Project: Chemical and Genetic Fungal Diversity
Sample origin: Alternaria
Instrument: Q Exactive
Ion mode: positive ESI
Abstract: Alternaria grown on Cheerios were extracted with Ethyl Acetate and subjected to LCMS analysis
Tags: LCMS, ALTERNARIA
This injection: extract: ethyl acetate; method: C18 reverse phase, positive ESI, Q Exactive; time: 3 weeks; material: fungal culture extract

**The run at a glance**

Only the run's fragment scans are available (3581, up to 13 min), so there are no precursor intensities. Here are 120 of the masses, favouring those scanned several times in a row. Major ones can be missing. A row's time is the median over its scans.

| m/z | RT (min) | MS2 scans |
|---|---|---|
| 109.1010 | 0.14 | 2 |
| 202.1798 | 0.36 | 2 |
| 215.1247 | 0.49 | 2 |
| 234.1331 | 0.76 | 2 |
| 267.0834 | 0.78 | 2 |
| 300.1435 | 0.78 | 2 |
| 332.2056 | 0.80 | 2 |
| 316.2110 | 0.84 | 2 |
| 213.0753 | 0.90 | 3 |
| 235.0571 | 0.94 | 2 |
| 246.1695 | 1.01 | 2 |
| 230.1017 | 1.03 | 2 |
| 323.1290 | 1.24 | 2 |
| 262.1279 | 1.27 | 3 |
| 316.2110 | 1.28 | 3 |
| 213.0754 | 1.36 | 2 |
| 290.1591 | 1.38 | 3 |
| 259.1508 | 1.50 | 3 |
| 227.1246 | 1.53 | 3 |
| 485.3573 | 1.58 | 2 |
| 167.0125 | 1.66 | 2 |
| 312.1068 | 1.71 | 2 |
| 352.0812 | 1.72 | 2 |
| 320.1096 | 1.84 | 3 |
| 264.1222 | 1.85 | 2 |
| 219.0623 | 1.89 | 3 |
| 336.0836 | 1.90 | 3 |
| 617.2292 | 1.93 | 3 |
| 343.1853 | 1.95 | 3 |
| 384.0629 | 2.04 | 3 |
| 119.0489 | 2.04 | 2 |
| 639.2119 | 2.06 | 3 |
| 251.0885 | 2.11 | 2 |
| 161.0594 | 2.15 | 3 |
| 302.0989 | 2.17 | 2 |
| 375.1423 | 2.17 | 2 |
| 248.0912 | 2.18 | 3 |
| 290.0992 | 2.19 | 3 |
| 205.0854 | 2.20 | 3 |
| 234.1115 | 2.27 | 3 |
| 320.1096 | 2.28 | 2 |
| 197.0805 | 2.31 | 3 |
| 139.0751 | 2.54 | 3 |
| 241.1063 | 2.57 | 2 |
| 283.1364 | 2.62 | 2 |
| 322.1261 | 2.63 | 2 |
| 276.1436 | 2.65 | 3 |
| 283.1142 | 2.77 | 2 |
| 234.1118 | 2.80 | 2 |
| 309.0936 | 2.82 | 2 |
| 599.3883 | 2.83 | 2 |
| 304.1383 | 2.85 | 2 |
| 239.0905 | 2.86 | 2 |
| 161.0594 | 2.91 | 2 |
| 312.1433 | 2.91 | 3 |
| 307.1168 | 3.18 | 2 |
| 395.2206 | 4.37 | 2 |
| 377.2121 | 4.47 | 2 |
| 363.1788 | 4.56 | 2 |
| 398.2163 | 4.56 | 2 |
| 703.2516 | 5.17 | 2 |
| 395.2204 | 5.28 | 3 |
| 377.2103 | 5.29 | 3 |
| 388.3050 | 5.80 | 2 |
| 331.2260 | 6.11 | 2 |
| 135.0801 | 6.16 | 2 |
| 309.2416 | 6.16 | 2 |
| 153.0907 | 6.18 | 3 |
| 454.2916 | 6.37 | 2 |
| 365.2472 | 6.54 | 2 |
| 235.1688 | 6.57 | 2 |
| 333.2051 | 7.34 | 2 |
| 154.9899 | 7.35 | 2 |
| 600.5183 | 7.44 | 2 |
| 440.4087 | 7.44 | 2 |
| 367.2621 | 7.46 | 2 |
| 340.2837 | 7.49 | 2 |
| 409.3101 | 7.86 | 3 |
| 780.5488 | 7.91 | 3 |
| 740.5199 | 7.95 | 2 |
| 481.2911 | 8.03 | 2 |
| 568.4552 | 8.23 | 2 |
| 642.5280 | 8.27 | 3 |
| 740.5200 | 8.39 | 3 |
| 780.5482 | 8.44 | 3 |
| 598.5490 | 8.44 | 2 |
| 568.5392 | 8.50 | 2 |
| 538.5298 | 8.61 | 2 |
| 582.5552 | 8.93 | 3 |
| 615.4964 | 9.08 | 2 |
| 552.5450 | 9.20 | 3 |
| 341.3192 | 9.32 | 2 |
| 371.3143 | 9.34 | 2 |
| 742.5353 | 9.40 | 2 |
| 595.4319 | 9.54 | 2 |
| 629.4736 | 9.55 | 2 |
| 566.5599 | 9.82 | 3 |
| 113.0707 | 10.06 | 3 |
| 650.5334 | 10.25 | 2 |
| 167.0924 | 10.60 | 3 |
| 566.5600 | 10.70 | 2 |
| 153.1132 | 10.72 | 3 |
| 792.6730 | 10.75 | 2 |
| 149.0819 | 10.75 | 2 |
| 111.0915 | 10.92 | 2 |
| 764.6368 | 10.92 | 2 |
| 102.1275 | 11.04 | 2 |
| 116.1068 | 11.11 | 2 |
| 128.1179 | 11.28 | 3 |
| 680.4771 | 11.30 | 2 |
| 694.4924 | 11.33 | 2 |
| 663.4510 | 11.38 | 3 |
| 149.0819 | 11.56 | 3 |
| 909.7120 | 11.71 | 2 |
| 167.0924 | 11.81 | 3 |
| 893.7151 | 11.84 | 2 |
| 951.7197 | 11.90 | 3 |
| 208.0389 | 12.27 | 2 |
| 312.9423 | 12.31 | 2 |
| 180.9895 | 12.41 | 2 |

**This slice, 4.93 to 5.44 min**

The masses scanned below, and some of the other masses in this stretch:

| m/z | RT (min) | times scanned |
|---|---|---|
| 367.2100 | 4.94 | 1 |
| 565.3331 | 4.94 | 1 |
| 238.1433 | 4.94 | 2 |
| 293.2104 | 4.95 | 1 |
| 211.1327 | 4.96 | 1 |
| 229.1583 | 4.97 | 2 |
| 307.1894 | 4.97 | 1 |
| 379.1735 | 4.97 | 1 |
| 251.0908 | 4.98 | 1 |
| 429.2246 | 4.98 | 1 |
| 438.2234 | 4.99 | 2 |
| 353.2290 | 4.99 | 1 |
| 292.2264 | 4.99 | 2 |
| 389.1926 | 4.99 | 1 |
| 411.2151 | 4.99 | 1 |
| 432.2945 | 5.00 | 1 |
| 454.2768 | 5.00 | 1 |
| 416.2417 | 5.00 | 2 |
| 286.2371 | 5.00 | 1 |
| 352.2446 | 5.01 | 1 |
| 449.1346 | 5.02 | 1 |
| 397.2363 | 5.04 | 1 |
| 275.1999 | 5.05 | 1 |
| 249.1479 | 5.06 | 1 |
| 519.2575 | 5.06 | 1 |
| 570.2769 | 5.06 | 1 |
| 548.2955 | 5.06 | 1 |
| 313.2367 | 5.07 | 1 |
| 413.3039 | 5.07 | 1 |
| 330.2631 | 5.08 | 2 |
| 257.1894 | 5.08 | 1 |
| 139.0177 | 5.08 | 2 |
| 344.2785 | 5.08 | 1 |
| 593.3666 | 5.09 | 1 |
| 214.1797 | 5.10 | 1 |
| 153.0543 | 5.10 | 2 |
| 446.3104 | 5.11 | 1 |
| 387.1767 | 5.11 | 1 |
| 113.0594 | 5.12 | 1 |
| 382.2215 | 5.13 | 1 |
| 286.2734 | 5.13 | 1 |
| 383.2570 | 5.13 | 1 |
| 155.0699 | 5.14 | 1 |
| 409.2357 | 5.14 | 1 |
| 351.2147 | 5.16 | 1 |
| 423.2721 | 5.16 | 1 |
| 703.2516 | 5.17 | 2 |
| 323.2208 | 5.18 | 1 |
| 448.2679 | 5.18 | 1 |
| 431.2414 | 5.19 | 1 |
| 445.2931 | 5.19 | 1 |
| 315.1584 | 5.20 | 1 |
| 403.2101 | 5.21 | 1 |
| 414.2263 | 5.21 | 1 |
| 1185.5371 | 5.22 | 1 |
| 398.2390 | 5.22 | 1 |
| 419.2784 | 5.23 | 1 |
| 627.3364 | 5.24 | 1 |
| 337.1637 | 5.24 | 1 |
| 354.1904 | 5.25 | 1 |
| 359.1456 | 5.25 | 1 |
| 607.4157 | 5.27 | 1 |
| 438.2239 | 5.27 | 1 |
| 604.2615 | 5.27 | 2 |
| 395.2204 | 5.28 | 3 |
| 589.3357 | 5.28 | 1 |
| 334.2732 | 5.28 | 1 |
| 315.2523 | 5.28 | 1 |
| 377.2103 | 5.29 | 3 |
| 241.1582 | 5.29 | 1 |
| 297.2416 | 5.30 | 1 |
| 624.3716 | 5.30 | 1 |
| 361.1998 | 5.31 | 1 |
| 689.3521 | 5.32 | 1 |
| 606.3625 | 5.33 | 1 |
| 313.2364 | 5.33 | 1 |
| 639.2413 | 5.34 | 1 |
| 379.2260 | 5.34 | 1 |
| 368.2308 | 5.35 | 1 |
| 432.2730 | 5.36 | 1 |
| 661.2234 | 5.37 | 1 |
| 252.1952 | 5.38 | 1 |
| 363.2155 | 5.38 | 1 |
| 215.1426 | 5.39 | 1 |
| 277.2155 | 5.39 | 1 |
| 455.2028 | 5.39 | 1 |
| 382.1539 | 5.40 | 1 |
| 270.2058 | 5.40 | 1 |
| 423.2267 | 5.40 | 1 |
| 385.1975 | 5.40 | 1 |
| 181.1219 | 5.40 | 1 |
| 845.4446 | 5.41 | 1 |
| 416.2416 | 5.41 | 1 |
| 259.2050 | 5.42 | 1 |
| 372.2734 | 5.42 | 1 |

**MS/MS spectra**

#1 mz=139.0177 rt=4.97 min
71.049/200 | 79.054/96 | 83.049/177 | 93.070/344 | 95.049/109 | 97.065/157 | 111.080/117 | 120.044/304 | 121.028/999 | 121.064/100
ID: Reads as calcium adduct ion (CaC4H7N2O+). This scan alone may not settle the call. Confidence 0.77.

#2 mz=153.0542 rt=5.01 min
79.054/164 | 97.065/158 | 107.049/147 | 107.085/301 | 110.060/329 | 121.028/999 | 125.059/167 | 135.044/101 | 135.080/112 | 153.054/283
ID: C8H9O3+; most likely C8H8O3 as [M+H]+. No structure assigned. Confidence 0.78.
Annotated peaks:
79.054: C6H7+ (C2H2O3 lost)
97.065: C6H9O+ (C2O2 lost)
107.049: C7H7O+ (CH2O2 lost)
121.028: C7H5O2+ (CH4O lost)
125.059: C7H9O2+ (CO lost)
135.044: C8H7O2+ (H2O lost)
153.054: precursor

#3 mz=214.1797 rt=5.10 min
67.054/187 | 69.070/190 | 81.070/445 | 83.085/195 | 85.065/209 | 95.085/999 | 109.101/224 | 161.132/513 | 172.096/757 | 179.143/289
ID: Ion formula C12H24NO2+; adduct and structure open. Confidence 0.99.
Annotated peaks:
67.054: C5H7+
69.070: C5H9+
81.070: C6H9+
83.085: C6H11+
85.065: C5H9O+
95.085: C7H11+
109.101: C8H13+
161.132: C12H17+ (2 H2O + NH3 lost)
179.143: C12H19O+ (H2O + NH3 lost)

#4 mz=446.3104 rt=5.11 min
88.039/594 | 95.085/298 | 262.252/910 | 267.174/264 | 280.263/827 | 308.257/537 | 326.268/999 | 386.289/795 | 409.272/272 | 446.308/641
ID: C23H44NO7+; most likely C23H43NO7 as [M+H]+. No structure assigned. Confidence 0.76.
Annotated peaks:
88.039: C3H6NO2+
95.085: C7H11+
262.252: C18H32N+
280.263: C18H34NO+
308.257: C19H34NO2+
326.268: C19H36NO3+
386.289: C21H40NO5+ (C2H4O2 lost)
446.308: precursor

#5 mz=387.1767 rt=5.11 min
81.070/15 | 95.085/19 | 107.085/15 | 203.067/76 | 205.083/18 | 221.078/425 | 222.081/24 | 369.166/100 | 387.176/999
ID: C20H28NaO6+; most likely C20H28O6 as [M+Na]+. No structure assigned. Confidence 0.94.
Annotated peaks:
95.085: C7H11+
203.067: C10H12NaO3+
205.083: C10H14NaO3+
221.078: C10H14NaO4+
369.166: C20H26NaO5+ (H2O lost)
387.176: precursor

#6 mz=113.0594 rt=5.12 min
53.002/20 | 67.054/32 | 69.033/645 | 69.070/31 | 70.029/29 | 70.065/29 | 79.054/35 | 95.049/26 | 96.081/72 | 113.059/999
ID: Tentatively (Hydroxyethyl)methacrylate, C=C(C)C(=O)OCCO (C6H10O3, [M+H-H2O]+). Confidence 0.67.
Ranked candidates for C6H10O3 [M+H-H2O]+:
(Hydroxyethyl)methacrylate, C=C(C)C(=O)OCCO 0.67
other 0.33
Annotated peaks:
67.054: C5H7+ (CH2O2 lost)
69.033: C4H5O+ (C2H4O lost)
69.070: C5H9+ (CO2 lost)
113.059: precursor

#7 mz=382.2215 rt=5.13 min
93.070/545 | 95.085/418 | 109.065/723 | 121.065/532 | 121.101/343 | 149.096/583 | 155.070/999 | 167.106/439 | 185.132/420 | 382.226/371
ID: Comes out with scan 5, and the two masses fit one molecule, C20H28O6, as [M+Na]+ there and [M+NH4]+ here. So this ion is probably C20H32NO6+.
Annotated peaks:
93.070: C7H9+
95.085: C7H11+
109.065: C7H9O+
121.065: C8H9O+
149.096: C10H13O+
155.070: C8H11O3+
167.106: C10H15O2+
185.132: C14H17+
382.226: precursor

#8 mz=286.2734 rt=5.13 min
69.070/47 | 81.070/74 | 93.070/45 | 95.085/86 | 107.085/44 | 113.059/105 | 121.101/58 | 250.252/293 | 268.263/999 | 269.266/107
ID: C17H36NO2+; most likely C17H35NO2 as [M+H]+. No structure assigned. Confidence 0.96.
Annotated peaks:
69.070: C5H9+
81.070: C6H9+
93.070: C7H9+
95.085: C7H11+
107.085: C8H11+
113.059: C6H9O2+
250.252: C17H32N+ (2 H2O lost)
268.263: C17H34NO+ (H2O lost)

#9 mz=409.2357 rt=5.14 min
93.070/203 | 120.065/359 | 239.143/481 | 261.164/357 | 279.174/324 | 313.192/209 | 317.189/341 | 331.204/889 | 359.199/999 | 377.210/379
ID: Tentative composition C26H33O4+. Confidence 0.59.
Annotated peaks:
93.070: C7H9+
239.143: C17H19O+
261.164: C20H21+
279.174: C20H23O+
317.189: C23H25O+ (C3H8O3 lost)
331.204: C24H27O+ (C2H6O3 lost)
359.199: C25H27O2+
377.210: C25H29O3+ (CH4O lost)

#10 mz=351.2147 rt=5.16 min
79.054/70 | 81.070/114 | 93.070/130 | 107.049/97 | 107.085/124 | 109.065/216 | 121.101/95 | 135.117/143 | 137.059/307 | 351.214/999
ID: Ion formula C20H31O5+; adduct and structure open. Confidence 1.00.
Annotated peaks:
79.054: C6H7+
81.070: C6H9+
93.070: C7H9+
107.049: C7H7O+
107.085: C8H11+
109.065: C7H9O+
135.117: C10H15+
137.059: C8H9O2+
351.214: precursor

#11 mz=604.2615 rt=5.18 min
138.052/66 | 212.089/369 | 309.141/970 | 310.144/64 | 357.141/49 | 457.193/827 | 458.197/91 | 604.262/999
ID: C31H39N3NaO8+; most likely C31H39N3O8 as [M+Na]+. No structure assigned. Confidence 0.78.
Annotated peaks:
138.052: C5H9NNaO2+
212.089: C8H15NNaO4+
309.141: C13H22N2NaO5+
357.141: C17H22N2NaO5+
457.193: C22H30N2NaO7+
604.262: precursor

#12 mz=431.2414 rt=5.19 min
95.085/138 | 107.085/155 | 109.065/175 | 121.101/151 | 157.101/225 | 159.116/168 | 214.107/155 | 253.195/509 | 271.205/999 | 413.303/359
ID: Tentative composition C25H35O6+. Another ion of the same compound would help confirm this. Confidence 0.80.
Annotated peaks:
95.085: C7H11+
107.085: C8H11+
109.065: C7H9O+
157.101: C12H13+
159.116: C12H15+
253.195: C19H25+
271.205: C19H27O+

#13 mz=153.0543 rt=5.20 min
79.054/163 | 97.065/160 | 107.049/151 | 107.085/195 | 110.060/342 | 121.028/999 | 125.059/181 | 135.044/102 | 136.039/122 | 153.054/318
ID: C8H9O3+; most likely C8H8O3 as [M+H]+. No structure assigned. Confidence 0.79.
Annotated peaks:
79.054: C6H7+ (C2H2O3 lost)
97.065: C6H9O+ (C2O2 lost)
107.049: C7H7O+ (CH2O2 lost)
121.028: C7H5O2+ (CH4O lost)
125.059: C7H9O2+ (CO lost)
135.044: C8H7O2+ (H2O lost)
153.054: precursor

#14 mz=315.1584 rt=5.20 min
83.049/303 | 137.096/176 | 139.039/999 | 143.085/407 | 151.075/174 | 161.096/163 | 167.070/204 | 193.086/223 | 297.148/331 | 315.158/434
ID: Ion formula C19H23O4+; adduct and structure open. Confidence 0.99.
Annotated peaks:
83.049: C5H7O+
137.096: C9H13O+
139.039: C7H7O3+
143.085: C11H11+
151.075: C9H11O2+
161.096: C11H13O+
167.070: C9H11O3+
193.086: C11H13O3+
297.148: C19H21O3+ (H2O lost)
315.158: precursor

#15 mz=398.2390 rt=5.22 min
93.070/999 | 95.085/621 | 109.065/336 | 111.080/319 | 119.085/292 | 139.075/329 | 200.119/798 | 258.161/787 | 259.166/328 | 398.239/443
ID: Fragments with one fitting formula: 139.075 C8H11O2+, 119.085 C9H11+, 111.080 C7H11O+, 109.065 C7H9O+, 95.085 C7H11+, 93.070 C7H9+.

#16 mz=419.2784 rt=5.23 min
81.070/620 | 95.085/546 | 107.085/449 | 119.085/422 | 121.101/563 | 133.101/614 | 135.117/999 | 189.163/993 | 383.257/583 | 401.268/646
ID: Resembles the [M+H-H2O]+ spectrum of terpestacin (CC1=CCC2(C)C(=O)C(O)=C(C(C)CO)C2CC=C(C)C(O)CCC(C)=CCC1, m/z 385.2737); the precursor differs by +H2O2. 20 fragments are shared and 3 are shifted. That gives C25H39O5+. The link is tentative.
Annotated peaks:
81.070: C6H9+
95.085: C7H11+
107.085: C8H11+
119.085: C9H11+
133.101: C10H13+
135.117: C10H15+
189.163: C14H21+
383.257: C25H35O3+ (2 H2O lost)
401.268: C25H37O4+ (H2O lost)

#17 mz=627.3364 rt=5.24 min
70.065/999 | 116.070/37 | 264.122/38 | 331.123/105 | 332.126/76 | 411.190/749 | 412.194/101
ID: Tentative composition C31H48N4NaO8+. Another ion of the same compound would help confirm this. Confidence 0.65.
Annotated peaks:
70.065: C4H8N+
411.190: C23H27N2O5+

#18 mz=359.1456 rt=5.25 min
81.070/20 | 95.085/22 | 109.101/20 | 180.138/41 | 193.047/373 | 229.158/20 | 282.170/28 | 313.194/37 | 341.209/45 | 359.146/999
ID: Ion formula C18H24NaO6+; adduct and structure open. Confidence 0.92.
Annotated peaks:
81.070: C6H9+
95.085: C7H11+
109.101: C8H13+
193.047: C8H10NaO4+
229.158: C16H21O+
359.146: precursor

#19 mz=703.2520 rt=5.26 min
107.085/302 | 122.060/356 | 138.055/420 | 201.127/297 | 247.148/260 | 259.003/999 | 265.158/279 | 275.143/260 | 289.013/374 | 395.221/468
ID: Fragments with one fitting formula: 138.055 C7H8NO2+, 122.060 C7H8NO+, 107.085 C8H11+.

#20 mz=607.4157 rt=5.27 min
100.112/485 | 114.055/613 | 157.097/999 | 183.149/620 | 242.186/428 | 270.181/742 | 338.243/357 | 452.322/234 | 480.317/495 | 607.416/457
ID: C31H55N6O6+; most likely C31H54N6O6 as [M+H]+. No structure assigned. Confidence 0.98.
Annotated peaks:
100.112: C6H14N+
114.055: C5H8NO2+
157.097: C7H13N2O2+
183.149: C10H19N2O+
242.186: C12H24N3O2+
270.181: C13H24N3O3+
338.243: C18H32N3O3+
452.322: C23H42N5O4+
480.317: C24H42N5O5+
607.416: precursor

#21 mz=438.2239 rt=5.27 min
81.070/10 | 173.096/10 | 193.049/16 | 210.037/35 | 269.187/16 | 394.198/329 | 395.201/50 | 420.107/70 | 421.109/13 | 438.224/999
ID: C24H33NNaO5+; most likely C24H33NO5 as [M+Na]+. No structure assigned. Confidence 0.87.
Annotated peaks:
193.049: C10H9O4+
210.037: C7H9NNaO5+
269.187: C17H26NaO+
394.198: C22H29NNaO4+ (C2H4O lost)
438.224: precursor

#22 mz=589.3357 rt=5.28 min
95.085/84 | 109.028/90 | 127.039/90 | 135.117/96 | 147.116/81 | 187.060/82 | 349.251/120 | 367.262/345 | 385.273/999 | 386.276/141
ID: C33H49O9+; most likely C33H48O9 as [M+H]+. No structure assigned. Confidence 0.91.
Annotated peaks:
95.085: C7H11+
109.028: C6H5O2+
127.039: C6H7O3+
135.117: C10H15+
147.116: C11H15+
187.060: C8H11O5+
349.251: C25H33O+
367.262: C25H35O2+
385.273: C25H37O3+

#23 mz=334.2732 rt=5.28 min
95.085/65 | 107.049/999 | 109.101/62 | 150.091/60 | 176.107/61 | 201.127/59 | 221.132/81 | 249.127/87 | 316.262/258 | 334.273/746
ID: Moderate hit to 4-[(E)-3-Hydroxy-8,10-dimethyl-2-(methylamino)dodec-6-enyl]phenol, CCC(C)CC(C)C=CCCC(O)C(Cc1ccc(O)cc1)NC; C21H35NO2 as [M+H]+. The formula is firmer than the structure. The spectrum does not place double bonds or branches.
Annotated peaks:
95.085: C7H11+
107.049: C7H7O+
109.101: C8H13+
150.091: C9H12NO+
176.107: C11H14NO+
316.262: C21H34NO+ (H2O lost)
334.273: precursor

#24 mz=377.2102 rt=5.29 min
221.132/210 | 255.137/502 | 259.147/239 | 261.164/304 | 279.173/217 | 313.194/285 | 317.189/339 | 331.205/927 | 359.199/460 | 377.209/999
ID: Ion formula C25H29O3+; adduct and structure open. Confidence 0.99.
Annotated peaks:
221.132: C17H17+
255.137: C17H19O2+
259.147: C20H19+
261.164: C20H21+
279.173: C20H23O+ (C5H6O2 lost)
313.194: C24H25+ (CH2O2 + H2O lost)
317.189: C23H25O+ (C2H4O2 lost)
331.205: C24H27O+ (CH2O2 lost)
359.199: C25H27O2+ (H2O lost)
377.209: precursor

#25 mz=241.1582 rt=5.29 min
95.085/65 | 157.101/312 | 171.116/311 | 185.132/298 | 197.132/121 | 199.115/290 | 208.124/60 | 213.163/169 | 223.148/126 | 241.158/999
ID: Ion formula C17H21O+; adduct and structure open. Confidence 1.00.
Annotated peaks:
95.085: C7H11+
157.101: C12H13+ (C5H8O lost)
171.116: C13H15+ (C4H6O lost)
185.132: C14H17+ (C3H4O lost)
197.132: C15H17+ (C2H4O lost)
208.124: C16H16+•
213.163: C16H21+ (CO lost)
223.148: C17H19+ (H2O lost)
241.158: precursor

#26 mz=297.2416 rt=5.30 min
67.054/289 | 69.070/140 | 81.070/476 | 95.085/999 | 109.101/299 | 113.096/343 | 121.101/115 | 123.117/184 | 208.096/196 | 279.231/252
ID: Ion formula C18H33O3+; adduct and structure open. Confidence 1.00.
Annotated peaks:
67.054: C5H7+
69.070: C5H9+
81.070: C6H9+
95.085: C7H11+
109.101: C8H13+
113.096: C7H13O+
123.117: C9H15+
279.231: C18H31O2+ (H2O lost)

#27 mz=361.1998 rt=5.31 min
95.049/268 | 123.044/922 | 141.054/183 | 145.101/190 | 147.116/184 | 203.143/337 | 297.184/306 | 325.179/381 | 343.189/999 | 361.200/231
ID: Ion formula C21H29O5+; adduct and structure open. Confidence 1.00. Class: Prenol lipids.
Annotated peaks:
95.049: C6H7O+
123.044: C7H7O2+
141.054: C7H9O3+
145.101: C11H13+
147.116: C11H15+
203.143: C14H19O+
297.184: C20H25O2+ (CH2O2 + H2O lost)
325.179: C21H25O3+ (2 H2O lost)
343.189: C21H27O4+ (H2O lost)
361.200: precursor

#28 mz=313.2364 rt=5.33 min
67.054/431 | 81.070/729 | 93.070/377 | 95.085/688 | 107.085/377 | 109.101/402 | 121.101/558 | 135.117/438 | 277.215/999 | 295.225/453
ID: Ion formula C18H33O4+; adduct and structure open. Confidence 1.00.
Annotated peaks:
67.054: C5H7+
81.070: C6H9+
93.070: C7H9+
95.085: C7H11+
107.085: C8H11+
109.101: C8H13+
135.117: C10H15+
277.215: C18H29O2+ (2 H2O lost)
295.225: C18H31O3+ (H2O lost)

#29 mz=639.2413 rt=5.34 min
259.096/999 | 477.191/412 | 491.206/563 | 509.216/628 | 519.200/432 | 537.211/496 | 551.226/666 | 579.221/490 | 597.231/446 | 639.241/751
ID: Level 3: C34H38O12 | [M+H]+ | C1(=O)C2=COC3(C=C2C(=C2C(=O)C(C)(OC(C)=O)C(=O)C4=COC5(CCCC(C)O5)CC42)C(=O)C1(C)OC(C)=O)CCCC(C)O3 or isomer.
Annotated peaks:
259.096: C15H15O4+
477.191: C28H29O7+
491.206: C29H31O7+
509.216: C29H33O8+
519.200: C30H31O8+
537.211: C30H33O9+
551.226: C31H35O9+ (C3H4O3 lost)
579.221: C32H35O10+ (C2H4O2 lost)
597.231: C32H37O11+ (C2H2O lost)
639.241: precursor

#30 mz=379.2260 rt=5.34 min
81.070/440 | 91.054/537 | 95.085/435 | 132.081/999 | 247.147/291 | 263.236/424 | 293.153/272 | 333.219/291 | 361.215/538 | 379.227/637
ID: Tentative composition C25H31O3+. Confidence 0.57.
Annotated peaks:
81.070: C6H9+
91.054: C7H7+
95.085: C7H11+
247.147: C19H19+
293.153: C20H21O2+ (C5H10O lost)
333.219: C24H29O+ (CH2O2 lost)
361.215: C25H29O2+ (H2O lost)
379.227: precursor

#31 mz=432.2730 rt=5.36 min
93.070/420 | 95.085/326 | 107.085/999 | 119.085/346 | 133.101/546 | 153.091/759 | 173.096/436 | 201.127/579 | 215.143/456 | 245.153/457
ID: Ion formula C25H38NO5+; adduct and structure open. Confidence 0.98.
Annotated peaks:
93.070: C7H9+
95.085: C7H11+
107.085: C8H11+
119.085: C9H11+
133.101: C10H13+
153.091: C9H13O2+
173.096: C12H13O+
201.127: C14H17O+
215.143: C15H19O+
245.153: C16H21O2+

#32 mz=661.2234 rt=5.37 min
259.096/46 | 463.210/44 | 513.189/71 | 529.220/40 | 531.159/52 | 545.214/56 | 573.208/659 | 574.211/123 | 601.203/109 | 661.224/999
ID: Comes out with scan 29, and the two masses fit one molecule, C34H38O12, as [M+H]+ there and [M+Na]+ here. Likely CC(=O)OC1(C)C(=O)C2=COC3(C=C2C(=C2C(=O)C(C)(OC(C)=O)C(=O)C4=COC5(CCCC(C)O5)CC42)C1=O)CCCC(C)O3 (C34H38O12, [M+Na]+). Confidence 0.76.
Ranked candidates for C34H38O12 [M+Na]+:
CC(=O)OC1(C)C(=O)C2=COC3(C=C2C(=C2C(=O)C(C)(OC(C)=O)C(=O)C4=COC5(CCCC(C)O5)CC42)C1=O)CCCC(C)O3 0.76
other 0.24
Annotated peaks:
259.096: C15H15O4+
463.210: C28H31O6+
513.189: C31H29O7+
545.214: C30H34NaO8+
573.208: C31H34NaO9+ (C3H4O3 lost)
601.203: C32H34NaO10+ (C2H4O2 lost)
661.224: precursor

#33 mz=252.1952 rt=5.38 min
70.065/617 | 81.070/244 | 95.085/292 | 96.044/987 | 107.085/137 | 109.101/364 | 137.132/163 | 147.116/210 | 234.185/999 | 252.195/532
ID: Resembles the [M+H-H2O]+ spectrum of *N1C=CCC1 with * = one 11:1;O3 acyl chain (m/z 266.1751); the precursor differs by +H2 -O. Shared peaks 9, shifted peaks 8. Ion formula C15H26NO2+. The link is tentative.
Annotated peaks:
70.065: C4H8N+
81.070: C6H9+
95.085: C7H11+
96.044: C5H6NO+
109.101: C8H13+
137.132: C10H17+
234.185: C15H24NO+ (H2O lost)
252.195: precursor

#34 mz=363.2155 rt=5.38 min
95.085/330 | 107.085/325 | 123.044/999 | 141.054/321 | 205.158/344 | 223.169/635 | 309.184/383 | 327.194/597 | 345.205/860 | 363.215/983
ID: C21H31O5+; most likely C21H30O5 as [M+H]+. No structure assigned. Confidence 0.97.
Ranked candidates for C21H30O5 [M+H]+:
Tricycloalternarene K, CC(CCCC(C)C1=CCC2(C)OC3=C(CC12)C(=O)CCC3O)C(=O)O 0.08
CC(CCCC(C)C1=CCC2(C)OC3=C(CC12)C(=O)C(O)CC3)C(=O)O 0.04
CC(C=O)=CCCC(C)C1=CCC(C)(O)C1CC1=C(O)CCC(O)C1=O 0.03
other 0.85
Annotated peaks:
95.085: C7H11+
107.085: C8H11+
123.044: C7H7O2+
141.054: C7H9O3+
205.158: C14H21O+
223.169: C14H23O2+
309.184: C21H25O2+ (3 H2O lost)
327.194: C21H27O3+ (2 H2O lost)
345.205: C21H29O4+ (H2O lost)
363.215: precursor

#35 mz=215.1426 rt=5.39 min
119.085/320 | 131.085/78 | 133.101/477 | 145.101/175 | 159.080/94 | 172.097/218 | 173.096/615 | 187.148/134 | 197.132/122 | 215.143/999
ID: Ion formula C15H19O+; adduct and structure open. Confidence 1.00.
Annotated peaks:
119.085: C9H11+ (C6H8O lost)
131.085: C10H11+ (C5H8O lost)
133.101: C10H13+ (C5H6O lost)
145.101: C11H13+ (C4H6O lost)
159.080: C11H11O+ (C4H8 lost)
173.096: C12H13O+ (C3H6 lost)
187.148: C14H19+ (CO lost)
197.132: C15H17+ (H2O lost)
215.143: precursor

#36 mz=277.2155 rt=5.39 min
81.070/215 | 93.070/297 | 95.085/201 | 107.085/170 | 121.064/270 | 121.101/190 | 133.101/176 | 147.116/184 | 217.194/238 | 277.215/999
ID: Ion formula C18H29O2+; adduct and structure open. Confidence 1.00.
Annotated peaks:
81.070: C6H9+
93.070: C7H9+
95.085: C7H11+
107.085: C8H11+
121.064: C8H9O+
133.101: C10H13+
147.116: C11H15+
217.194: C16H25+ (C2H4O2 lost)
277.215: precursor

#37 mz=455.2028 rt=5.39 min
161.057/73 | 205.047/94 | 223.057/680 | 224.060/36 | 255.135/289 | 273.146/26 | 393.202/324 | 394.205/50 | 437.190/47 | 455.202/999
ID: C24H32NaO7+; most likely C24H32O7 as [M+Na]+. No structure assigned. Confidence 0.96.
Annotated peaks:
161.057: C8H10NaO2+
205.047: C9H10NaO4+
223.057: C9H12NaO5+
255.135: C15H20NaO2+
393.202: C23H30NaO4+ (CH2O3 lost)
455.202: precursor

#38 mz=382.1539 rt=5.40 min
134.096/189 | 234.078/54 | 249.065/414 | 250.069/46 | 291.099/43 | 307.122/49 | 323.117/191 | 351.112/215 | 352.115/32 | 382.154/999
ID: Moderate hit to Benzomalvin-A, CN1C(=O)c2ccccc2-n2c(nc3ccccc3c2=O)C1Cc1ccccc1; C24H19N3O2 as [M+H]+. The formula is firmer than the structure.
Annotated peaks:
134.096: C9H12N+
234.078: C15H10N2O+•
249.065: C15H9N2O2+
291.099: C17H13N3O2+•
307.122: C22H15N2+ (C2H5NO2 lost)
323.117: C22H15N2O+ (C2H5NO lost)
351.112: C23H15N2O2+ (CH5N lost)
382.154: precursor

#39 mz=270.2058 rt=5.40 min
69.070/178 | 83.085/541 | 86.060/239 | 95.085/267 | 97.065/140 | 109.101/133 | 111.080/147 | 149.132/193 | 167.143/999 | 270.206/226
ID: Ion formula C15H28NO3+; adduct and structure open. Confidence 0.96.
Annotated peaks:
69.070: C5H9+
83.085: C6H11+
86.060: C4H8NO+
95.085: C7H11+
97.065: C6H9O+
109.101: C8H13+
111.080: C7H11O+
149.132: C11H17+
167.143: C11H19O+
270.206: precursor

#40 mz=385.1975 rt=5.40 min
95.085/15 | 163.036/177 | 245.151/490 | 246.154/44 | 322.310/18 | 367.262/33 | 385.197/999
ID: Appears at about the same time as scan 34, and together they fit one molecule, C21H30O5, as [M+H]+ there and [M+Na]+ here. That would make the ion C21H30NaO5+.
Annotated peaks:
163.036: C7H8NaO3+
245.151: C14H22NaO2+
385.197: precursor

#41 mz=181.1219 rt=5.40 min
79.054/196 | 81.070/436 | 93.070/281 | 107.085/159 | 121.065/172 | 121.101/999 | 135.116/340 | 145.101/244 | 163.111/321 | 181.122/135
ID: C11H17O2+; most likely C11H16O2 as [M+H]+. No structure assigned. Confidence 0.83.
Annotated peaks:
79.054: C6H7+
81.070: C6H9+
93.070: C7H9+ (C4H8O2 lost)
107.085: C8H11+ (C3H6O2 lost)
121.065: C8H9O+ (C3H8O lost)
135.116: C10H15+ (CH2O2 lost)
145.101: C11H13+ (2 H2O lost)
163.111: C11H15O+ (H2O lost)
181.122: precursor

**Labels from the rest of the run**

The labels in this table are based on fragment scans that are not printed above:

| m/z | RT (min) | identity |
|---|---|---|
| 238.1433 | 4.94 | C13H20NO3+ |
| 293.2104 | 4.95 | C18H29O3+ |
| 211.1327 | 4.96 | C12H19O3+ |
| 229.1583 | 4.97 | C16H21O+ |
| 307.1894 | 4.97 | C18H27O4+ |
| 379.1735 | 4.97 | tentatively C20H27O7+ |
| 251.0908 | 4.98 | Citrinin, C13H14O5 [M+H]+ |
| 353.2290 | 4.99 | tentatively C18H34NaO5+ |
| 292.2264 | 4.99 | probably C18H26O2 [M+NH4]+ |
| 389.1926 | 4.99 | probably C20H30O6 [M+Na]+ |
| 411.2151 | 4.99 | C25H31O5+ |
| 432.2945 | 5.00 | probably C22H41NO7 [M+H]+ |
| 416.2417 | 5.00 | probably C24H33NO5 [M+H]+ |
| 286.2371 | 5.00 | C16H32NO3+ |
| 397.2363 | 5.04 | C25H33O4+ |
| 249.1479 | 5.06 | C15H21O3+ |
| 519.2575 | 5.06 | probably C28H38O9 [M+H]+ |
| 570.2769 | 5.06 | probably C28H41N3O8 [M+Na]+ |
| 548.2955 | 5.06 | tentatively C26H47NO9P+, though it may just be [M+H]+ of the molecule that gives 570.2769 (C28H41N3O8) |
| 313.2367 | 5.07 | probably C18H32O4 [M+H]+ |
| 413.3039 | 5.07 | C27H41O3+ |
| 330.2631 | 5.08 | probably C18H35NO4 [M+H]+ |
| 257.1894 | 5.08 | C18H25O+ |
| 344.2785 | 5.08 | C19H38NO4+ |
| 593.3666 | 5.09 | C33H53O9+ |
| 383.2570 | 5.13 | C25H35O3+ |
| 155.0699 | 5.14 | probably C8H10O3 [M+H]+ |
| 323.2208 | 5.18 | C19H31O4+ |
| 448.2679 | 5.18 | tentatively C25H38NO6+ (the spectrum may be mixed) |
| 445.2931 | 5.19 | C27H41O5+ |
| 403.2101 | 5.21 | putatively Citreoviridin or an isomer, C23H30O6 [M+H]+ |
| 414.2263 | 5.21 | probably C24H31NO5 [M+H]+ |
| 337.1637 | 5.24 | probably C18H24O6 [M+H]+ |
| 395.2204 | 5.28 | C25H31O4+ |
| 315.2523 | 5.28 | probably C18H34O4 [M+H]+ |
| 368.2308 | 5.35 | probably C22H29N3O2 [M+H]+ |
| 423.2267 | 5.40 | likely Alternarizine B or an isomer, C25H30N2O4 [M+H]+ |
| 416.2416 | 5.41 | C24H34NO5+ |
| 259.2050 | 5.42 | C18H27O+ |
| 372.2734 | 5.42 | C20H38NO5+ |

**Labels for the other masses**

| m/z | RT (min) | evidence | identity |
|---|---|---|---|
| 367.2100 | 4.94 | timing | probably [M+H]+ of the molecule that gives 389.1926 (C20H30O6) |
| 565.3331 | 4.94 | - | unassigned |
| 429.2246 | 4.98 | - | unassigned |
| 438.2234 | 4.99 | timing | probably [M+Na]+ of the molecule that gives 416.2417 (C24H33NO5) |
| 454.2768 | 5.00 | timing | probably [M+Na]+ of the molecule that gives 432.2945 (C22H41NO7) |
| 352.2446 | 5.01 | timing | probably [M+Na]+ of the molecule that gives 330.2631 (C18H35NO4) |
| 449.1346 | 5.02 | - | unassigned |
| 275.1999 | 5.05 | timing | probably [M+H]+ of the molecule that gives 292.2264 (C18H26O2) |
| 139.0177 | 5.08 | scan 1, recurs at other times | probably a calcium adduct ion (perhaps background, or a peak's tail) |
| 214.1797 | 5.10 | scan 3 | C12H24NO2+ |
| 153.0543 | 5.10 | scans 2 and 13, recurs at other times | probably C8H8O3 [M+H]+ (perhaps background, or a peak's tail) |
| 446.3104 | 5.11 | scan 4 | probably C23H43NO7 [M+H]+ |
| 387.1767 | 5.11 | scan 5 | probably C20H28O6 [M+Na]+ |
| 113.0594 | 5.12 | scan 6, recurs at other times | tentatively (Hydroxyethyl)methacrylate, C6H10O3 [M+H-H2O]+, usually a lab contaminant (perhaps background, or a peak's tail) |
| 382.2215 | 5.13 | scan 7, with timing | probably [M+NH4]+ of the molecule that gives 387.1767 (C20H28O6) |
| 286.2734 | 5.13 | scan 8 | probably C17H35NO2 [M+H]+ |
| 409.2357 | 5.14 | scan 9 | tentatively C26H33O4+ |
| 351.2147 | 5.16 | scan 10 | C20H31O5+ |
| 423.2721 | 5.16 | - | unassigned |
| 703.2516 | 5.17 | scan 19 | unassigned |
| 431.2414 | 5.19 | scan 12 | tentatively C25H35O6+ |
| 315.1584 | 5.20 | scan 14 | C19H23O4+ |
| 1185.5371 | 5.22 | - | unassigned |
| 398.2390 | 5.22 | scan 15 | unassigned |
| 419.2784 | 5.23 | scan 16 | C25H39O5+ |
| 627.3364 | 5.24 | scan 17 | tentatively C31H48N4NaO8+ |
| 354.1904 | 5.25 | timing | probably [M+NH4]+ of the molecule that gives 337.1637 (C18H24O6) |
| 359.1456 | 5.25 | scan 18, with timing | probably [M+Na]+ of the molecule that gives 337.1637 (C18H24O6) |
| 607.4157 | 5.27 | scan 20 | probably C31H54N6O6 [M+H]+ |
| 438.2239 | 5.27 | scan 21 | probably C24H33NO5 [M+Na]+ |
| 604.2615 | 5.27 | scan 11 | probably C31H39N3O8 [M+Na]+ |
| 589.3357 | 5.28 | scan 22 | probably C33H48O9 [M+H]+ |
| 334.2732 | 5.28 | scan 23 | tentatively 4-[(E)-3-Hydroxy-8,10-dimethyl-2-(methylamino)dodec-6-enyl]phenol or an isomer, C21H35NO2 [M+H]+ |
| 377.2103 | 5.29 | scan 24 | C25H29O3+ |
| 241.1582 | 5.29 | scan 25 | C17H21O+ |
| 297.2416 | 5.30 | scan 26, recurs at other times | C18H33O3+ (perhaps background, or a peak's tail) |
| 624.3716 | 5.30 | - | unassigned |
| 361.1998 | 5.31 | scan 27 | C21H29O5+ |
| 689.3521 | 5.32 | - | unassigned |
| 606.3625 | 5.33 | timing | probably [M+NH4]+ of the molecule that gives 589.3357 (C33H48O9) |
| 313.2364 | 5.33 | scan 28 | C18H33O4+ |
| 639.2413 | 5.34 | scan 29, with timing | probably [M+H]+ of the molecule that gives 661.2234 (C34H38O12) |
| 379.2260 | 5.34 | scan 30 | tentatively C25H31O3+ |
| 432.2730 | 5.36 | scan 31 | C25H38NO5+ |
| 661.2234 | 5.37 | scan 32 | likely CC(=O)OC1(C)C(=O)C2=COC3(C=C2C(=C2C(=O)C(C)(OC(C)=O)C(=O)C4=COC5(CCCC(C)O5)CC42)C1=O)CCCC(C)O3, C34H38O12 [M+Na]+ |
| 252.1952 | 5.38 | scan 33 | C15H26NO2+ |
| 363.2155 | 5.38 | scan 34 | probably C21H30O5 [M+H]+ |
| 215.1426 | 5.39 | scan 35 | C15H19O+ |
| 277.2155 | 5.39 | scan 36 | C18H29O2+ |
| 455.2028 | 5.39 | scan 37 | probably C24H32O7 [M+Na]+ |
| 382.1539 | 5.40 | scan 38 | tentatively Benzomalvin-A or an isomer, C24H19N3O2 [M+H]+ |
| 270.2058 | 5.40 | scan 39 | C15H28NO3+ |
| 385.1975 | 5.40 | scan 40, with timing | probably [M+Na]+ of the molecule that gives 363.2155 (C21H30O5) |
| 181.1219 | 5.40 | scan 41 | probably C11H16O2 [M+H]+ |
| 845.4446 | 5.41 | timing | probably [2M+H]+ of the molecule that gives 423.2267 (likely Alternarizine B or an isomer) |

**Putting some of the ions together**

- At 4.99 min, 2 masses probably come from one molecule, C18H26O2: 292.2264 [M+NH4]+ and 275.1999 [M+H]+.
- At 4.99 min, 2 masses probably come from one molecule, C20H30O6: 389.1926 [M+Na]+ and 367.2100 [M+H]+.
- At 5.00 min, 2 masses probably come from one molecule, C22H41NO7: 432.2945 [M+H]+ and 454.2768 [M+Na]+.
- At 5.00 min, 2 masses probably come from one molecule, C24H33NO5: 416.2417 [M+H]+ and 438.2234 [M+Na]+.
- At 5.08 min, 2 masses probably come from one molecule, C18H35NO4: 330.2631 [M+H]+ and 352.2446 [M+Na]+.
- At 5.11 min, 2 masses probably come from one molecule, C20H28O6: 387.1767 [M+Na]+ and 382.2215 [M+NH4]+.
- At 5.24 min, 3 masses probably come from one molecule, C18H24O6: 337.1637 [M+H]+, 359.1456 [M+Na]+ and 354.1904 [M+NH4]+.
- At 5.28 min, 2 masses probably come from one molecule, C33H48O9: 589.3357 [M+H]+ and 606.3625 [M+NH4]+.
- At 5.37 min, 2 masses probably come from one molecule, likely CC(=O)OC1(C)C(=O)C2=COC3(C=C2C(=C2C(=O)C(C)(OC(C)=O)C(=O)C4=COC5(CCCC(C)O5)CC42)C1=O)CCCC(C)O3 (C34H38O12): 661.2234 [M+Na]+ and 639.2413 [M+H]+.
- At 5.38 min, 2 masses probably come from one molecule, C21H30O5: 363.2155 [M+H]+ and 385.1975 [M+Na]+.
- At 5.40 min, 2 masses probably come from one molecule, likely Alternarizine B or an isomer (C25H30N2O4): 423.2267 [M+H]+ and 845.4446 [2M+H]+.